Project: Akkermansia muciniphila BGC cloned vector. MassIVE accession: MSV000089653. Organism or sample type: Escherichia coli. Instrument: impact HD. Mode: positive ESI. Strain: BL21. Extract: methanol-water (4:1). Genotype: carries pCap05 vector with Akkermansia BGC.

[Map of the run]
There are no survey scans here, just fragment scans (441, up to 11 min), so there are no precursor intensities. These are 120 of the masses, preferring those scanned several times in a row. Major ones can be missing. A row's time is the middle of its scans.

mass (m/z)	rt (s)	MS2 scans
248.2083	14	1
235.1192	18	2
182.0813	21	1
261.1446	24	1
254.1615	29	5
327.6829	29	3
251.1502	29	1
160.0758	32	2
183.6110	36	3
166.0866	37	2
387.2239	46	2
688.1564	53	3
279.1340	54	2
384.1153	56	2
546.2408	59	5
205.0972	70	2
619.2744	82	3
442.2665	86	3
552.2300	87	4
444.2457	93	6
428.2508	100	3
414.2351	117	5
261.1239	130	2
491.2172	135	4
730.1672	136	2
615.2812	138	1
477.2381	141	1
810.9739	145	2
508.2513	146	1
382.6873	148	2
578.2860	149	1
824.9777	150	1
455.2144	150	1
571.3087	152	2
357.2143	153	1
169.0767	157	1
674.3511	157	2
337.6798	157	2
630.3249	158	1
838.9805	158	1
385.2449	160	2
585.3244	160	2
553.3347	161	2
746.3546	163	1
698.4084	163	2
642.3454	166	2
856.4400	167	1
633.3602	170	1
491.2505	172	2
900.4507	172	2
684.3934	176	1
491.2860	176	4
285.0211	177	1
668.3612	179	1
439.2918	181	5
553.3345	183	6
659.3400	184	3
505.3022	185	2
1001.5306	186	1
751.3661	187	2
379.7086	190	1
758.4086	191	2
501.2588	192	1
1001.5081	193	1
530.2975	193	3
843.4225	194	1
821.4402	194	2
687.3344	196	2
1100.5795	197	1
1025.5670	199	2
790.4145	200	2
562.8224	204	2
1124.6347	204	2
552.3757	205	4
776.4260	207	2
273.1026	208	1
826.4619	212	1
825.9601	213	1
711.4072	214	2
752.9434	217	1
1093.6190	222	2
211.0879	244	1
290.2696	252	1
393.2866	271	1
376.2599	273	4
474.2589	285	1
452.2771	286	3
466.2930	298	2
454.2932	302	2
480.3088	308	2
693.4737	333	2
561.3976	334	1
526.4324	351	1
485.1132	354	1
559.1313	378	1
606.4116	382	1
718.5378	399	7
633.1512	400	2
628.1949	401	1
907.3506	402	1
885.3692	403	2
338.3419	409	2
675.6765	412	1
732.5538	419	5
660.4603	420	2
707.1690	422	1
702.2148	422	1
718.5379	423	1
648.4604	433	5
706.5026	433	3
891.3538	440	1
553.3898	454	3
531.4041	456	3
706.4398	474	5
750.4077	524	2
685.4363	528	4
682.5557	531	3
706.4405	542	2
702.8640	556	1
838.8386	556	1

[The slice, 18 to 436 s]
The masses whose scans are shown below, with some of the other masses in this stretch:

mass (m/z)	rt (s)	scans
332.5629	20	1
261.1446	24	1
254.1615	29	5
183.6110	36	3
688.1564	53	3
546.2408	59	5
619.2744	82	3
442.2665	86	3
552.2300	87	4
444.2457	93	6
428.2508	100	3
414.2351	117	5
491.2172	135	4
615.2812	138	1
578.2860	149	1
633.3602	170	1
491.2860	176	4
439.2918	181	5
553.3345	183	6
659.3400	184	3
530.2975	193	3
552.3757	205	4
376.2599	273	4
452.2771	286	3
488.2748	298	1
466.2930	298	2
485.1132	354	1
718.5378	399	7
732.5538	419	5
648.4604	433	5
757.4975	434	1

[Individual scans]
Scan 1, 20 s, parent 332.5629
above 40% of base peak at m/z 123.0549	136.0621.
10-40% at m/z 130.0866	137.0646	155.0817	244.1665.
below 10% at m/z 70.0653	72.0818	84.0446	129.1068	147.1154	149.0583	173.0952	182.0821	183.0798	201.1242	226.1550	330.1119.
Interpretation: By mass alone: 130.0866 C6H12NO2+, 84.0446 C4H6NO+, 70.0653 C4H8N+.

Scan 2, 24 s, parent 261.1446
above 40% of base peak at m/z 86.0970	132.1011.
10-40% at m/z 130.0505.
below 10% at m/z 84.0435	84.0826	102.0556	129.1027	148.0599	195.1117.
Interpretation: Likely formula C11H20N2O5 ([M+H]+, ion C11H21N2O5+).
Candidates for C11H20N2O5 [M+H]+, with the chance of each: 22% gamma-Glutamylleucine, CC(C)CC(NC(=O)CCC(N)C(=O)O)C(=O)O; 9% gamma-Glu-Ile, CCC(C)C(NC(=O)CCC(N)C(=O)O)C(=O)O; 5% 2-[[(4S)-4-amino-4-carboxybutanoyl]amino]hexanoic acid, CCCCC(NC(=O)CCC(N)C(=O)O)C(=O)O; 4% Glu-Leu, CC(C)CC(NC(=O)C(N)CCC(=O)O)C(=O)O; 60% something else
Annotated peaks: 86.0970: C5H12N+ (loss of C6H9NO5); 102.0556: C4H8NO2+ (loss of C7H13NO3); 129.1027: C6H13N2O+ (loss of C5H8O4); 130.0505: C5H8NO3+ (loss of C6H13NO2); 148.0599: C5H10NO4+ (loss of C6H11NO)

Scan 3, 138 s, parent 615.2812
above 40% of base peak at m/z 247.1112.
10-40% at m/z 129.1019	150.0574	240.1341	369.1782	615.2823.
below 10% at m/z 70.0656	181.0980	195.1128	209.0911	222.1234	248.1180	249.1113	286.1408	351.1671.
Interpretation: Likely formula C26H42N6O9S ([M+H]+, ion C26H43N6O9S+).
Candidates for C26H42N6O9S [M+H]+, with the chance of each: 23% CSCCC(NC(=O)C1CCCN1C(=O)C(CCC(=O)O)NC(=O)C(CCCCN)NC(=O)C1CCC(=O)N1)C(=O)O (in silico); 77% something else
Annotated peaks: 70.0656: C4H8N+; 129.1019: C6H13N2O+; 181.0980: C9H13N2O2+; 195.1128: C10H15N2O2+; 222.1234: C11H16N3O2+; 240.1341: C11H18N3O3+; 247.1112: C10H19N2O3S+; 286.1408: C12H20N3O5+; 369.1782: C16H25N4O6+; 615.2823: C26H43N6O9S+ (precursor)

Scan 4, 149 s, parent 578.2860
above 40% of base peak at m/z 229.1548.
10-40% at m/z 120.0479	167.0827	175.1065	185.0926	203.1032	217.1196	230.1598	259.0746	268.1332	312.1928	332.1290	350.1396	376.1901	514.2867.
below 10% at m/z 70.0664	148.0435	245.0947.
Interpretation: Likely formula C24H43N5O9S ([M+H]+, ion C24H44N5O9S+).
Annotated peaks: 120.0479: C4H10NOS+; 148.0435: C5H10NO2S+; 167.0827: C8H11N2O2+; 185.0926: C8H13N2O3+; 203.1032: C8H15N2O4+; 217.1196: C9H17N2O4+; 229.1548: C11H21N2O3+; 312.1928: C15H26N3O4+; 332.1290: C13H22N3O5S+; 350.1396: C13H24N3O6S+; 376.1901: C16H30N3O5S+; 514.2867: C23H40N5O8+ (loss of CH4OS)

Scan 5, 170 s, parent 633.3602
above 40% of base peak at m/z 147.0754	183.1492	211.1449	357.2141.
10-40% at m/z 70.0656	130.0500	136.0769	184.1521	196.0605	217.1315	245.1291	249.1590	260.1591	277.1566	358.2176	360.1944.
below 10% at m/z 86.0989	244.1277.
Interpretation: Likely formula C31H48N6O8 ([M+H]+, ion C31H49N6O8+). Class: Polypeptides.
Annotated peaks: 70.0656: C4H8N+; 130.0500: C5H8NO3+; 136.0769: C8H10NO+; 183.1492: C10H19N2O+; 196.0605: C9H10NO4+; 211.1449: C11H19N2O2+; 245.1291: C14H17N2O2+; 249.1590: C12H19N5O+•; 357.2141: C16H29N4O5+; 360.1944: C21H28O5+•

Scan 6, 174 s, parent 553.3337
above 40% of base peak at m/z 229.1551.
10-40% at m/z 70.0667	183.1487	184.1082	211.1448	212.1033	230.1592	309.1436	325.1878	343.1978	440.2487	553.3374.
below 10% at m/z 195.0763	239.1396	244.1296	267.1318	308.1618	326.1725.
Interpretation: Likely formula C26H44N6O7 ([M+H]+, ion C26H45N6O7+).
Annotated peaks: 184.1082: C8H14N3O2+; 195.0763: C9H11N2O3+; 211.1448: C11H19N2O2+; 212.1033: C9H14N3O3+; 229.1551: C11H21N2O3+; 239.1396: C12H19N2O3+; 244.1296: C10H18N3O4+; 308.1618: C15H22N3O4+; 309.1436: C13H19N5O4+•; 325.1878: C15H25N4O4+; 326.1725: C15H24N3O5+; 343.1978: C15H27N4O5+; 553.3374: C26H45N6O7+ (precursor)

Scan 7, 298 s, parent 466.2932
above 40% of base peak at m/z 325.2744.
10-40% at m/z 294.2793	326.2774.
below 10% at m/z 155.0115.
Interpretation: Fragments are those of a lysophosphatidylethanolamine. Mass fits LPE 17:1, C22H44NO7P, as [M+H]+.
Annotated peaks: 155.0115: C3H8O5P+; 294.2793: C19H36NO+ (loss of C3H9O6P); 325.2744: C20H37O3+ (loss of C2H8NO4P)

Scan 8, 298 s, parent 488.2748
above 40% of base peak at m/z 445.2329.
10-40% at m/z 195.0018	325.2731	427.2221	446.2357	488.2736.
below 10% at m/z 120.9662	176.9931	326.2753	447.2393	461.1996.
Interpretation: Appears at about the same time as scan 7, and the two masses fit one molecule, C22H44NO7P, as [M+H]+ there and [M+Na]+ here. That would make the ion C22H44NNaO7P+.
Annotated peaks: 176.9931: C3H7NaO5P+; 427.2221: C20H37NaO6P+ (loss of C2H7NO); 445.2329: C20H39NaO7P+ (loss of C2H5N); 488.2736: C22H44NNaO7P+ (precursor)

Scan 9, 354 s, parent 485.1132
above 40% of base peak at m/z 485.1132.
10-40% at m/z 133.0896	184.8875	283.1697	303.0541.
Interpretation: Composition C23H21F3N2NaO3S+; not identified further. Another ion of the same compound would help confirm this.
Annotated peaks: 303.0541: C16H9FN2NaO2+ (loss of C7H12F2OS); 485.1132: C23H21F3N2NaO3S+ (precursor)

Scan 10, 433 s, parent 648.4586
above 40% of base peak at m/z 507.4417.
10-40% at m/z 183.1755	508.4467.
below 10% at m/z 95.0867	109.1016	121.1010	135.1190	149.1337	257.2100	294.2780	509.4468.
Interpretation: Lipid: PE 29:1 (C34H66NO8P, [M+H]+).
Annotated peaks: 109.1016: C8H13+; 121.1010: C9H13+; 149.1337: C11H17+; 183.1755: C12H23O+; 507.4417: C32H59O4+ (loss of C2H8NO4P)

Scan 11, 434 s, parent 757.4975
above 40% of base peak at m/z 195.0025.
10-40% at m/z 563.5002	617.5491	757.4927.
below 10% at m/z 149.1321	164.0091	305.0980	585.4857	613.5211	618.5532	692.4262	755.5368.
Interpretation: Ion formula probably C39H75NaO10P+.
Annotated peaks: 149.1321: C11H17+; 195.0025: C3H9NaO6P+; 563.5002: C34H68NaO4+ (loss of C5H7O6P); 585.4857: C36H66NaO4+ (loss of C3H9O6P); 617.5491: C38H74NaO4+ (loss of CHO6P); 757.4927: C39H75NaO10P+ (precursor)

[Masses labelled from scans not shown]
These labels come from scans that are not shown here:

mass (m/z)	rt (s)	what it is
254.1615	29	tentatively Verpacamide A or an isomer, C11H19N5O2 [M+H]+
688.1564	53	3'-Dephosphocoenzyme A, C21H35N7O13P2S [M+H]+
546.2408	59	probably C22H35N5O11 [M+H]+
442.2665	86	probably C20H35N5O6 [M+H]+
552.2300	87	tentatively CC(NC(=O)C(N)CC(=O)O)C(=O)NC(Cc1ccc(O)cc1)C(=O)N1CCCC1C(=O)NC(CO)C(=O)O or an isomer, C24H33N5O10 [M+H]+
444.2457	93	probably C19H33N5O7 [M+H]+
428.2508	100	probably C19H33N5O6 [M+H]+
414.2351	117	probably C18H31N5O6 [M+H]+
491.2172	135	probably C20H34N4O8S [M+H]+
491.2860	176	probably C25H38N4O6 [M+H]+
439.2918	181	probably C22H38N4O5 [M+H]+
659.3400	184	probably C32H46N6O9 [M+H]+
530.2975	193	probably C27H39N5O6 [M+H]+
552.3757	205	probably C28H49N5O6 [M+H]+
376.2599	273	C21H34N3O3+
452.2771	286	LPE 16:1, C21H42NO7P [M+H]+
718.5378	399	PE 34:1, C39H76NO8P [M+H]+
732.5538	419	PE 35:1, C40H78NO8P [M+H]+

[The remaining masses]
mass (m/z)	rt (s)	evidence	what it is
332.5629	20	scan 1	unassigned
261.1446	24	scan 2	probably C11H20N2O5 [M+H]+
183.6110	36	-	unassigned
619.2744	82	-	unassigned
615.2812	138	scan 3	probably C26H42N6O9S [M+H]+
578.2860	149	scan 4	probably C24H43N5O9S [M+H]+
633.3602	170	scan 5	probably C31H48N6O8 [M+H]+
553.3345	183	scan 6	probably C26H44N6O7 [M+H]+
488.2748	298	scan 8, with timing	probably [M+Na]+ of the molecule that gives 466.2930 (LPE 17:1)
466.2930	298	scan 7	LPE 17:1, C22H44NO7P [M+H]+
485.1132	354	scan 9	probably C23H21F3N2NaO3S+
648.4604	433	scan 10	PE 29:1, C34H66NO8P [M+H]+
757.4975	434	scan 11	tentatively C39H75NaO10P+

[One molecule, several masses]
- At 298 s, 2 masses probably come from one molecule, LPE 17:1 (C22H44NO7P): 466.2930 [M+H]+ and 488.2748 [M+Na]+.